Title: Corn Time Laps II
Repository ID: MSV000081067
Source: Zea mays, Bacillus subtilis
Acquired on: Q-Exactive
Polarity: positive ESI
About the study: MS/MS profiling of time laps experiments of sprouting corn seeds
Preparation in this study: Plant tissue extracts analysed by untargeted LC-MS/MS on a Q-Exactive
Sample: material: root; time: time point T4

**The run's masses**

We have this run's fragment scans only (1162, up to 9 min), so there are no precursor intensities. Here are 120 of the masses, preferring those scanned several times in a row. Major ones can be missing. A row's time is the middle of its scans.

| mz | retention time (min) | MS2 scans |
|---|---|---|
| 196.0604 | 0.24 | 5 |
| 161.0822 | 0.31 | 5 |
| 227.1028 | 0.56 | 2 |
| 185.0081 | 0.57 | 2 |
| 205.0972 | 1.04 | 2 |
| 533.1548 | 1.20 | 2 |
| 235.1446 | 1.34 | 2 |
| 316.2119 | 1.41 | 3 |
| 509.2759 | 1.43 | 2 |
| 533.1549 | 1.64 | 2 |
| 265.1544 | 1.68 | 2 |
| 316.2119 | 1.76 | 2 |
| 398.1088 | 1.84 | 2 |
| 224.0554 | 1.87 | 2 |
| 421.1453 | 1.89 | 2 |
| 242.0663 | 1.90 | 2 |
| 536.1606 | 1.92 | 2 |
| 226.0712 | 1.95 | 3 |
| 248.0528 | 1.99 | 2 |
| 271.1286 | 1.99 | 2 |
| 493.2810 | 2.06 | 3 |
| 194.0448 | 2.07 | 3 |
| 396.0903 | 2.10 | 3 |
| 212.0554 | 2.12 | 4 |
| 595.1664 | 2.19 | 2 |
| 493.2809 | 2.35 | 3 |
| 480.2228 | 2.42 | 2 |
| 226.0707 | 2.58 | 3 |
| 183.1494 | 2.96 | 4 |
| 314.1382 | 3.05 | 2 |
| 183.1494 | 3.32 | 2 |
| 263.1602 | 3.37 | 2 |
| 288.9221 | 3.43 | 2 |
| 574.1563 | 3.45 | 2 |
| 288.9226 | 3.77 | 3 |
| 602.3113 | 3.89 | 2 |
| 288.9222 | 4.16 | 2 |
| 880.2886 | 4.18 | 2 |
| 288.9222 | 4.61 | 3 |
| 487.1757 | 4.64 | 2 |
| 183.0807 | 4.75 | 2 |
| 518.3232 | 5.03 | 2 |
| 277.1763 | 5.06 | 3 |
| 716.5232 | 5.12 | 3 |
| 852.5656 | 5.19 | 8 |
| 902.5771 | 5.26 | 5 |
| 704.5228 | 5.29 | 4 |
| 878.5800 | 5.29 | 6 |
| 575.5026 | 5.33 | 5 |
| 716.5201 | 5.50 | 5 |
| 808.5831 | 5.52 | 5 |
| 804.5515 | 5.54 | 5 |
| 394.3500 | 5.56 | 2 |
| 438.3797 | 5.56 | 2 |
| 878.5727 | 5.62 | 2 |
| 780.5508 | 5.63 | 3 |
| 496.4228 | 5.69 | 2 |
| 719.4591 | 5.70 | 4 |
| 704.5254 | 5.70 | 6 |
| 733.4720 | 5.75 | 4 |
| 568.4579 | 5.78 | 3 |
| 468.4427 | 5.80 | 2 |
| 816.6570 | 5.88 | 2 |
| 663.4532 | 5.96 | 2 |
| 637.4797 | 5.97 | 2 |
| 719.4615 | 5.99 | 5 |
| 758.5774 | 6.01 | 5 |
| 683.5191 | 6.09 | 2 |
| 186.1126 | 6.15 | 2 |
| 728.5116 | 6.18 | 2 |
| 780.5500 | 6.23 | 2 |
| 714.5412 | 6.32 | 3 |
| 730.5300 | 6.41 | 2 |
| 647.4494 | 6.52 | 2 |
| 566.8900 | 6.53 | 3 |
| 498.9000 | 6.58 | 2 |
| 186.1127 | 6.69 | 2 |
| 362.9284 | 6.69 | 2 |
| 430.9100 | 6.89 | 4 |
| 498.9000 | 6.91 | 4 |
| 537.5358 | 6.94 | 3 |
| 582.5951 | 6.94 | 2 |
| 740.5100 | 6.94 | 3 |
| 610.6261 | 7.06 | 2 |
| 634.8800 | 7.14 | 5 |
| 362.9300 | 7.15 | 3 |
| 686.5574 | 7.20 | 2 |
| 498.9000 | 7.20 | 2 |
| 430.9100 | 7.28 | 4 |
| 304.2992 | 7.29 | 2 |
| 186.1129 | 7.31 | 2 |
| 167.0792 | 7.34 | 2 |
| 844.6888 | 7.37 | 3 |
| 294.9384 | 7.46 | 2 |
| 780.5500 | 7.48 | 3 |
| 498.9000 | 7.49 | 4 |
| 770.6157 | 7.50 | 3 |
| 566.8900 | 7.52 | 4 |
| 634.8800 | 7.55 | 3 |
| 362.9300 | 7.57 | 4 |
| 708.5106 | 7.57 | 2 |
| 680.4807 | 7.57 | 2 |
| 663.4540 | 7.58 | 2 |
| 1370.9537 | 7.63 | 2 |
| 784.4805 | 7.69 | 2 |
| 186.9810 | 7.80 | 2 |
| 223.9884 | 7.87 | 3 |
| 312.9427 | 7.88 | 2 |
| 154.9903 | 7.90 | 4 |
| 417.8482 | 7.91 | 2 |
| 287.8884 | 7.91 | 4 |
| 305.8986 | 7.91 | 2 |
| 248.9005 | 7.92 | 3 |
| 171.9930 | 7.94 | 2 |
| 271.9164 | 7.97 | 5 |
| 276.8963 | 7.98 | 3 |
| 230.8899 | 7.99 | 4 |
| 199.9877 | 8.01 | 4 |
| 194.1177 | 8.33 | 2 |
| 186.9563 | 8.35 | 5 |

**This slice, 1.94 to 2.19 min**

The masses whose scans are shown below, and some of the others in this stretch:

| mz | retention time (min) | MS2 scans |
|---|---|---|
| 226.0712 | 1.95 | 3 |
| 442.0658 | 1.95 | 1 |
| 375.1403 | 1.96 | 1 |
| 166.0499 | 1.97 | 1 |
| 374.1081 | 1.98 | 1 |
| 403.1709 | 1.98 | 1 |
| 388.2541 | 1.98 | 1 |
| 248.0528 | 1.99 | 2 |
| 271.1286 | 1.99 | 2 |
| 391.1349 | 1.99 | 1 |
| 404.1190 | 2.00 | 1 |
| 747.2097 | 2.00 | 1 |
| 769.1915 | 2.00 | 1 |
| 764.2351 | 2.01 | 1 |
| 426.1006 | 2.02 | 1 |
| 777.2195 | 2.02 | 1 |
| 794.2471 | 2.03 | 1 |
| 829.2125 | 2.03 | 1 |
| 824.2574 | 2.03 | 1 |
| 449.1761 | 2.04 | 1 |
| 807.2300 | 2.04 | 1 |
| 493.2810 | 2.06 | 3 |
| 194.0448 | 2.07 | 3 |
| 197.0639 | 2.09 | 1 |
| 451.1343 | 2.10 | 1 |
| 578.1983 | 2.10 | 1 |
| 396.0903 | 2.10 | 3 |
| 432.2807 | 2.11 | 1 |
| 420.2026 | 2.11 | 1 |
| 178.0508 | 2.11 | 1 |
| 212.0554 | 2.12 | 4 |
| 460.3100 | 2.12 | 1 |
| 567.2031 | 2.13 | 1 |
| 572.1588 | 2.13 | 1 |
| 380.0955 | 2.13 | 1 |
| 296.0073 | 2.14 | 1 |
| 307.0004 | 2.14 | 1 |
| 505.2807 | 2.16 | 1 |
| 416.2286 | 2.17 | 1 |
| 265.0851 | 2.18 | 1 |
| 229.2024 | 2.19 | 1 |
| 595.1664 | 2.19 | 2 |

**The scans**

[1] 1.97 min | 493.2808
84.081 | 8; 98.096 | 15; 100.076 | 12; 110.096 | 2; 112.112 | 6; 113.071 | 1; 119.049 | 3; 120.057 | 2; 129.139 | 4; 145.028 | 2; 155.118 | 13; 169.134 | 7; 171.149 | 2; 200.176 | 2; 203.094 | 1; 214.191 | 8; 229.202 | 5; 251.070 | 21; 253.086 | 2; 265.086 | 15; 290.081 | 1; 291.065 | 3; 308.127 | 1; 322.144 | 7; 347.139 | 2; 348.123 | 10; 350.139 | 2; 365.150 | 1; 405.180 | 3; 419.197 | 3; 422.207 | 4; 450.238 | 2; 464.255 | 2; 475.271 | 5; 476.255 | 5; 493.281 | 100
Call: [M+H]+ of C28H36N4O4; a weak lead is O=C1C2c3cc(ccc3OC2c2ccc(O)cc2)C2CC(O)=NCCCN1CCCCNCCCN2 or something close to it.
Assigned peaks:
  m/z 84.081 C5H10N+
  m/z 98.096 C6H12N+
  m/z 100.076 C5H10NO+
  m/z 110.096 C7H12N+
  m/z 112.112 C7H14N+
  m/z 113.071 C5H9N2O+
  m/z 119.049 C8H7O+
  m/z 129.139 C7H17N2+
  m/z 145.028 C9H5O2+
  m/z 155.118 C8H15N2O+
  m/z 169.134 C9H17N2O+
  m/z 171.149 C9H19N2O+
  m/z 200.176 C10H22N3O+
  m/z 214.191 C11H24N3O+
  m/z 229.202 C11H25N4O+
  m/z 251.070 C16H11O3+
  m/z 253.086 C16H13O3+
  m/z 265.086 C17H13O3+
  m/z 290.081 C18H12NO3+
  m/z 291.065 C18H11O4+
  m/z 308.127 C19H18NO3+ loss of C9H19N3O
  m/z 322.144 C20H20NO3+ loss of C8H17N3O
  m/z 347.139 C21H19N2O3+ loss of C7H18N2O
  m/z 348.123 C21H18NO4+ loss of C7H19N3
  m/z 350.139 C21H20NO4+ loss of C7H17N3
  m/z 365.150 C21H21N2O4+ loss of C7H16N2
  m/z 405.180 C24H25N2O4+ loss of C4H12N2
  m/z 419.197 C25H27N2O4+ loss of C3H10N2
  m/z 422.207 C24H28N3O4+ loss of C4H9N
  m/z 450.238 C26H32N3O4+ loss of C2H5N
  m/z 464.255 C27H34N3O4+ loss of CH3N
  m/z 475.271 C28H35N4O3+ loss of H2O
  m/z 476.255 C28H34N3O4+ loss of NH3
  m/z 493.281 precursor
Ranked candidates for C28H36N4O4 [M+H]+:
  O=C1C2c3cc(ccc3OC2c2ccc(O)cc2)C2CC(O)=NCCCN1CCCCNCCCN2 (28%)
  O=C1CC2NCCCNCCCCN(CCCN1)C(=O)C=Cc1ccc(O)c(c1)Oc1ccc2cc1 (17%)
  O=C1CC2NCCCCNCCCN(CCCN1)C(=O)C1c3cc2ccc3OC1c1ccc(O)cc1 (5%)
  O=C1CC2NCCCNCCCCN(CCCN1)C(=O)C1c3c(cccc32)OC1c1ccc(O)cc1 (4%)
  not listed (46%)

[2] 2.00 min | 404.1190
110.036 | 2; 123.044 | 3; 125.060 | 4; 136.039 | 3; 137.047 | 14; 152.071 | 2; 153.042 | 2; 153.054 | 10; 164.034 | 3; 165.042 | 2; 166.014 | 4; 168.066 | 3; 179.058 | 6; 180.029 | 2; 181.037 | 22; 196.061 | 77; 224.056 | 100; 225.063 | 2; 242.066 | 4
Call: [M+H]+ of C16H21NO11; a weak lead is COc1ccc2c(c1OC)OC(OC1OC(CO)C(O)C(O)C1O)C(=O)N2O or something close to it. Class: Organooxygen compounds.
Assigned peaks:
  m/z 137.047 C7H7NO2+•
  m/z 153.054 C8H9O3+
  m/z 181.037 C8H7NO4+•
  m/z 196.061 C9H10NO4+
  m/z 224.056 C10H10NO5+ loss of C6H12O6

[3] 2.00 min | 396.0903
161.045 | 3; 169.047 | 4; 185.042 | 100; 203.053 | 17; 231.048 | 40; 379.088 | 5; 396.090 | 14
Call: Likely DIMBOA + O-Hex, COc1ccc2c(c1)OC(OC1OC(CO)C(O)C(O)C1O)C(=O)N2O or a close isomer (C15H19NO10, [M+Na]+).
Assigned peaks:
  m/z 185.042 C6H10NaO5+
  m/z 203.053 C6H12NaO6+ loss of C9H7NO4
  m/z 231.048 C7H12NaO7+ loss of C8H7NO3
  m/z 396.090 precursor

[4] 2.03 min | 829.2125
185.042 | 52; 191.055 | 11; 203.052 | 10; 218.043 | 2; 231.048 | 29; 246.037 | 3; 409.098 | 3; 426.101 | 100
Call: Appears at about the same time as scan 2, and the two masses fit one molecule, C16H21NO11, as [M+H]+ there and [2M+Na]+ here. So this ion is probably C32H42N2NaO22+.
Assigned peaks:
  m/z 185.042 C6H10NaO5+
  m/z 191.055 C7H11O6+
  m/z 203.052 C6H12NaO6+
  m/z 231.048 C7H12NaO7+

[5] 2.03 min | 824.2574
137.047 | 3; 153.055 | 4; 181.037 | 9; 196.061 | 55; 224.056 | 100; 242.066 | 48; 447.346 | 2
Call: Elutes with scan 2, and the two masses fit one molecule, C16H21NO11, as [M+H]+ there and [2M+NH4]+ here. The ion is then C32H46N3O22+.
Assigned peaks:
  m/z 153.055 C8H9O3+
  m/z 196.061 C9H10NO4+
  m/z 224.056 C10H10NO5+
  m/z 242.066 C10H12NO6+

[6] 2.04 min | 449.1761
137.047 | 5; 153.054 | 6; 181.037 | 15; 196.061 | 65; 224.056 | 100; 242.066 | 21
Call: Likely formula C18H25NO11 ([M+NH4]+, ion C18H29N2O11+).
Assigned peaks:
  m/z 153.054 C8H9O3+
  m/z 181.037 C8H7NO4+•
  m/z 196.061 C9H10NO4+
  m/z 224.056 C10H10NO5+
  m/z 242.066 C10H12NO6+

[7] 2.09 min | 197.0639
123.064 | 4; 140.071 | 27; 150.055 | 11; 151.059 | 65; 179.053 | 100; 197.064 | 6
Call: Ion formula C9H10NO4+; adduct and structure open. What was isolated is the M+1 isotope of that ion.

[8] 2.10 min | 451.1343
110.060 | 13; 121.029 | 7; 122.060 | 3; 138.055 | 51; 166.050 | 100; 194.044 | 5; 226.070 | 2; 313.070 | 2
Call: Ion formula probably C20H23N2O10+.
Assigned peaks:
  m/z 110.060 C6H8NO+
  m/z 121.029 C7H5O2+
  m/z 138.055 C7H8NO2+
  m/z 166.050 C8H8NO3+
  m/z 194.044 C9H8NO4+

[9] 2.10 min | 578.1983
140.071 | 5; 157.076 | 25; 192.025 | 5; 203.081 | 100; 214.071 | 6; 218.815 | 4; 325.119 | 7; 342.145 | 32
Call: By mass alone: 157.076 C10H9N2+. Candidate ion formulas, none certain: C26H32N3O12+, score 0.21; C18H38N5O12P2+, score 0.11.

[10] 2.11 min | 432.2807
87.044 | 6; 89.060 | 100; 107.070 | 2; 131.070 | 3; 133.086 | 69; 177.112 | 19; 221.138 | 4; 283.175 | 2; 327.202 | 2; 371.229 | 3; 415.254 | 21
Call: Likely Nonaethylene glycol, OCCOCCOCCOCCOCCOCCOCCOCCOCCO (C18H38O10, [M+NH4]+). Class: Organooxygen compounds.
Assigned peaks:
  m/z 87.044 C4H7O2+
  m/z 89.060 C4H9O2+ (*CCOCCO)
  m/z 133.086 C6H13O3+ (*CCOCCOCCO)
  m/z 177.112 C8H17O4+ (*CCOCCOCCOCCO)
  m/z 221.138 C10H21O5+ (*CCOCCOCCOCCOCCO)
  m/z 415.254 C18H39O10+ loss of NH3
Ranked candidates for C18H38O10 [M+NH4]+:
  Nonaethylene glycol, OCCOCCOCCOCCOCCOCCOCCOCCOCCO (88%)
  not listed (12%)

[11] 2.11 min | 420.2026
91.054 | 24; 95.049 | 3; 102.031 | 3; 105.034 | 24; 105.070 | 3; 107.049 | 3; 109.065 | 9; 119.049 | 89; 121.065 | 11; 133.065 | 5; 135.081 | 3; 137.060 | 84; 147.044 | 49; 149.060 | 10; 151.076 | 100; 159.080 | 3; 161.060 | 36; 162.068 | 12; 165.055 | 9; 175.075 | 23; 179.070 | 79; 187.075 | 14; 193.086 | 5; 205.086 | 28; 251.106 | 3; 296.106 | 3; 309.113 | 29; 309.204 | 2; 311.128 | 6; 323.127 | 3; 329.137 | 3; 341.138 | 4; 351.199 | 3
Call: Ion formula probably C22H30NO7+.
Assigned peaks:
  m/z 91.054 C7H7+
  m/z 105.034 C7H5O+
  m/z 109.065 C7H9O+
  m/z 119.049 C8H7O+
  m/z 121.065 C8H9O+
  m/z 133.065 C9H9O+
  m/z 137.060 C8H9O2+
  m/z 147.044 C9H7O2+
  m/z 149.060 C9H9O2+
  m/z 151.076 C9H11O2+
  m/z 161.060 C10H9O2+
  m/z 162.068 C10H10O2+•
  m/z 165.055 C9H9O3+
  m/z 175.075 C11H11O2+
  m/z 179.070 C10H11O3+
  m/z 187.075 C12H11O2+
  m/z 193.086 C11H13O3+
  m/z 205.086 C12H13O3+
  m/z 309.113 C19H17O4+
  m/z 311.128 C19H19O4+

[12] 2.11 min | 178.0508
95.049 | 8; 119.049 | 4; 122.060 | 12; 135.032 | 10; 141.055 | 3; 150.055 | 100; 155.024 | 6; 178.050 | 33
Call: Mass differences fit CO to 150.055. Candidate ion formulas, none certain: C9H8NO3+, score 0.55. Assuming C9H8NO3+: fragment formulas: 150.055 C8H8NO2+, 122.060 C7H8NO+, 119.049 C8H7O+, 95.049 C6H7O+. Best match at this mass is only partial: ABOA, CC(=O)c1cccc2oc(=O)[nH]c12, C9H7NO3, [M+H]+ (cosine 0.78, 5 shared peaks).

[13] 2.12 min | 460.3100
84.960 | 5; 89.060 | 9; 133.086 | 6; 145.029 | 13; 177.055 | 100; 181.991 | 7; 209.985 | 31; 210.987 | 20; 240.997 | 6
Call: Likely formula C20H42O10 ([M+NH4]+, ion C20H46NO10+). Class: Organooxygen compounds. This scan alone may not settle the call.
Assigned peaks:
  m/z 89.060 C4H9O2+
  m/z 133.086 C6H13O3+
  m/z 145.029 C9H5O2+
  m/z 177.055 C10H9O3+
Ranked candidates for C20H42O10 [M+NH4]+:
  PEG-10EO, CCOCCOCCOCCOCCOCCOCCOCCOCCOCCO (39%)
  not listed (61%)

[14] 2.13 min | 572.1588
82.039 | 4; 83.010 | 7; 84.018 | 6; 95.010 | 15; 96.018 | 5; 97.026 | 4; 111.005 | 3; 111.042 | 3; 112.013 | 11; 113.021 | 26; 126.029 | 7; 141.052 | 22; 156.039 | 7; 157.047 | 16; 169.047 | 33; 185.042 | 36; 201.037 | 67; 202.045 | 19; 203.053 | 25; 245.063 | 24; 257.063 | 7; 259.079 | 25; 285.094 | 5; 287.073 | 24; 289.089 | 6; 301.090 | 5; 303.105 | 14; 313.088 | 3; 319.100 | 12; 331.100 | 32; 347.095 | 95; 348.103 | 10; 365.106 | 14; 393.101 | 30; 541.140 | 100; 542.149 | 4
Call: Ion formula probably C22H31NNaO15+.
Assigned peaks:
  m/z 83.010 C2H4NaO2+
  m/z 95.010 C3H4NaO2+
  m/z 113.021 C3H6NaO3+
  m/z 141.052 C5H10NaO3+
  m/z 157.047 C5H10NaO4+
  m/z 169.047 C6H10NaO4+
  m/z 185.042 C6H10NaO5+
  m/z 201.037 C6H10NaO6+
  m/z 203.053 C6H12NaO6+
  m/z 245.063 C8H14NaO7+
  m/z 257.063 C9H14NaO7+
  m/z 259.079 C9H16NaO7+
  m/z 285.094 C11H18NaO7+
  m/z 301.090 C11H18NaO8+
  m/z 303.105 C11H20NaO8+
  m/z 319.100 C11H20NaO9+
  m/z 331.100 C12H20NaO9+
  m/z 347.095 C12H20NaO10+
  m/z 365.106 C12H22NaO11+
  m/z 393.101 C13H22NaO12+ loss of C9H9NO3
  m/z 541.140 C21H28NNaO14+•
  m/z 542.149 C21H29NNaO14+ loss of CH2O

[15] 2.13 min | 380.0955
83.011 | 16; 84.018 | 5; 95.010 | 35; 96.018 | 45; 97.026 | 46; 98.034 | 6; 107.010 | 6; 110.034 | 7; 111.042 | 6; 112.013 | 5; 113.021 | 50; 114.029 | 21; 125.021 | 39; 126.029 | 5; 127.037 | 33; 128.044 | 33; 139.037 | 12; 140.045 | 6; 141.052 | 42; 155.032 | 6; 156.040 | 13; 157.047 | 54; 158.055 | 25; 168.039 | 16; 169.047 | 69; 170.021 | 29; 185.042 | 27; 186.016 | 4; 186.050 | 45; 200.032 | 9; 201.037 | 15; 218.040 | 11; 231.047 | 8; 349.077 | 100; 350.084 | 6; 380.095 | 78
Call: Likely formula C15H19NO9 ([M+Na]+, ion C15H19NNaO9+).
Assigned peaks:
  m/z 83.011 C2H4NaO2+
  m/z 95.010 C3H4NaO2+
  m/z 97.026 C3H6NaO2+
  m/z 107.010 C4H4NaO2+
  m/z 111.042 C4H8NaO2+
  m/z 113.021 C3H6NaO3+
  m/z 125.021 C4H6NaO3+
  m/z 127.037 C4H8NaO3+
  m/z 139.037 C5H8NaO3+
  m/z 141.052 C5H10NaO3+
  m/z 155.032 C5H8NaO4+
  m/z 157.047 C5H10NaO4+
  m/z 169.047 C6H10NaO4+
  m/z 170.021 C8H5NNaO2+
  m/z 185.042 C6H10NaO5+ loss of C9H9NO4
  m/z 186.016 C8H5NNaO3+ loss of C7H14O6
  m/z 200.032 C9H7NNaO3+ loss of C6H12O6
  m/z 201.037 C6H10NaO6+ loss of C9H9NO3
  m/z 231.047 C7H12NaO7+ loss of C8H7NO2
  m/z 349.077 C14H16NNaO8+•
  m/z 350.084 C14H17NNaO8+ loss of CH2O
  m/z 380.095 precursor
Ranked candidates for C15H19NO9 [M+Na]+:
  CON1C(=O)C(OC2OC(CO)C(O)C(O)C2O)Oc2ccccc21 (45%)
  not listed (55%)

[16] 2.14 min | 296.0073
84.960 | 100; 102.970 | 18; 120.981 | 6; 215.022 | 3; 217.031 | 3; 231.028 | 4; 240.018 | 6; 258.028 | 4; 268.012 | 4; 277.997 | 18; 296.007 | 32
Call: Reads as inorganic or metal-containing ion. This scan alone may not settle the call.

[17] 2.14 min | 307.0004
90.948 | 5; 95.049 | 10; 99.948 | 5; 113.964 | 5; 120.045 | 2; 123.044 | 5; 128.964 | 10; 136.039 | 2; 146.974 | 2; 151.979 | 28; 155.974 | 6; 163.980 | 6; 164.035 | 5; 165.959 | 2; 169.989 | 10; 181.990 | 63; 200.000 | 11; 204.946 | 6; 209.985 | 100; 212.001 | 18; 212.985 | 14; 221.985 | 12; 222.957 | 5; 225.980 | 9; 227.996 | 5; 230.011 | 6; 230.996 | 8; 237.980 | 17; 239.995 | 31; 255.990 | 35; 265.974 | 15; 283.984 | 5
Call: Probably not a sample metabolite as such: iron adduct ion, FeC11H11N2O5+.

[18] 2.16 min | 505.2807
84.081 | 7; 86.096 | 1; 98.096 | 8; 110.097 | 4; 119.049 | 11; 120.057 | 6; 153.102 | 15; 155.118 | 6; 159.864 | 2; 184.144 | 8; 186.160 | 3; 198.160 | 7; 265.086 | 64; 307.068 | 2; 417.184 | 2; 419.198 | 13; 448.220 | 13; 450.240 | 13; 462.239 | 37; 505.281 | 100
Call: Ion formula probably C29H37N4O4+.
Assigned peaks:
  m/z 84.081 C5H10N+
  m/z 98.096 C6H12N+
  m/z 110.097 C7H12N+
  m/z 119.049 C8H7O+
  m/z 153.102 C8H13N2O+
  m/z 155.118 C8H15N2O+
  m/z 184.144 C9H18N3O+
  m/z 186.160 C9H20N3O+
  m/z 198.160 C10H20N3O+
  m/z 265.086 C17H13O3+
  m/z 419.198 C25H27N2O4+ loss of C4H10N2
  m/z 450.240 C26H32N3O4+ loss of C3H5N
  m/z 462.239 C27H32N3O4+ loss of C2H5N
  m/z 505.281 precursor

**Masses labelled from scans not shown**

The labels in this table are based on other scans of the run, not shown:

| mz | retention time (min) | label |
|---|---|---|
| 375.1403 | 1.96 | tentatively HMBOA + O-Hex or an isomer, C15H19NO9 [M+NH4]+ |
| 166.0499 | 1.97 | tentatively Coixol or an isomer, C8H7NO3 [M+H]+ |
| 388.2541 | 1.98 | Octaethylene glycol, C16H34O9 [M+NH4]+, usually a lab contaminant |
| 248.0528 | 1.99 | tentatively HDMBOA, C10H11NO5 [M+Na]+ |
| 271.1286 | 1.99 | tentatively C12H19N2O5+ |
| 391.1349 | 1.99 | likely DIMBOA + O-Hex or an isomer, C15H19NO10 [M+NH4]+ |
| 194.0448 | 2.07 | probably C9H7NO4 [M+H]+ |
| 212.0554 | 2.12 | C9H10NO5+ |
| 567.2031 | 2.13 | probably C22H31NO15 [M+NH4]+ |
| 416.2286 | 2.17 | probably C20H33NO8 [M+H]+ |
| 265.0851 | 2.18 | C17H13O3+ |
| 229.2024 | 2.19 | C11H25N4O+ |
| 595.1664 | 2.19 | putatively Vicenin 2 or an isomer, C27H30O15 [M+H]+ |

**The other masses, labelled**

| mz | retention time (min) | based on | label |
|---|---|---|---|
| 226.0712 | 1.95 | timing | probably [M+H]+ of the molecule that gives 248.0528 (tentatively HDMBOA) |
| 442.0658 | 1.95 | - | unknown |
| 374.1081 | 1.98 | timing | probably [M+H]+ of the molecule that gives 391.1349 (likely DIMBOA + O-Hex or an isomer) |
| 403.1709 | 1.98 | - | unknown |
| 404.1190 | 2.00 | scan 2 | tentatively COc1ccc2c(c1OC)OC(OC1OC(CO)C(O)C(O)C1O)C(=O)N2O or an isomer, C16H21NO11 [M+H]+ |
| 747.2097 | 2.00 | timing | probably [2M+H]+ of the molecule that gives 391.1349 (likely DIMBOA + O-Hex or an isomer) |
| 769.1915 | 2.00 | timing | probably [2M+Na]+ of the molecule that gives 391.1349 (likely DIMBOA + O-Hex or an isomer) |
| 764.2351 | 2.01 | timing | probably [2M+NH4]+ of the molecule that gives 391.1349 (likely DIMBOA + O-Hex or an isomer) |
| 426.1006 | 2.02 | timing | probably [M+Na]+ of the molecule that gives 404.1190 (C16H21NO11) |
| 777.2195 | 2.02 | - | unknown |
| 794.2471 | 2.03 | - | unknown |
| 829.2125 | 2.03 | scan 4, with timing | probably [2M+Na]+ of the molecule that gives 404.1190 (C16H21NO11) |
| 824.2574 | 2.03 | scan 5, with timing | probably [2M+NH4]+ of the molecule that gives 404.1190 (C16H21NO11) |
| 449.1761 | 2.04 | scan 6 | probably C18H25NO11 [M+NH4]+ |
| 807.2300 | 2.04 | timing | probably [2M+H]+ of the molecule that gives 404.1190 (C16H21NO11) |
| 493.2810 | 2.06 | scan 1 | tentatively O=C1C2c3cc(ccc3OC2c2ccc(O)cc2)C2CC(O)=NCCCN1CCCCNCCCN2 or an isomer, C28H36N4O4 [M+H]+ |
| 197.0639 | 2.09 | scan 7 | perhaps an isotope peak of C9H10NO4+ |
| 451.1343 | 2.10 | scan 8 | tentatively C20H23N2O10+ |
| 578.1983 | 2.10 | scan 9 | unknown |
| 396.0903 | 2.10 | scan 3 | likely DIMBOA + O-Hex or an isomer, C15H19NO10 [M+Na]+ |
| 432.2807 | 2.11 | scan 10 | likely Nonaethylene glycol, C18H38O10 [M+NH4]+, usually a lab contaminant |
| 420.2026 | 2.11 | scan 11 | tentatively C22H30NO7+ |
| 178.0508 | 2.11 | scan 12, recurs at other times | unknown (perhaps background, or a peak's tail) |
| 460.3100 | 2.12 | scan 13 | probably C20H42O10 [M+NH4]+ |
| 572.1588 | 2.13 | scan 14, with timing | probably [M+Na]+ of the molecule that gives 567.2031 (C22H31NO15) |
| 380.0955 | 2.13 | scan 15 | probably C15H19NO9 [M+Na]+ |
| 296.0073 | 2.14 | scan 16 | probably an inorganic or metal-containing ion |
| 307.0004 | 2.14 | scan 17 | probably an iron adduct ion |
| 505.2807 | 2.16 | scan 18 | tentatively C29H37N4O4+ |

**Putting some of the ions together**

- At 1.99 min, 2 masses probably come from one molecule, tentatively HDMBOA (C10H11NO5): 248.0528 [M+Na]+ and 226.0712 [M+H]+.
- At 1.99 min, 5 masses probably come from one molecule, likely DIMBOA + O-Hex or an isomer (C15H19NO10): 391.1349 [M+NH4]+, 374.1081 [M+H]+, 747.2097 [2M+H]+, 769.1915 [2M+Na]+ and 764.2351 [2M+NH4]+.
- At 2.00 min, 5 masses probably come from one molecule, tentatively COc1ccc2c(c1OC)OC(OC1OC(CO)C(O)C(O)C1O)C(=O)N2O or an isomer (C16H21NO11): 404.1190 [M+H]+, 426.1006 [M+Na]+, 807.2300 [2M+H]+, 829.2125 [2M+Na]+ and 824.2574 [2M+NH4]+.
- At 2.13 min, 2 masses probably come from one molecule, C22H31NO15: 567.2031 [M+NH4]+ and 572.1588 [M+Na]+.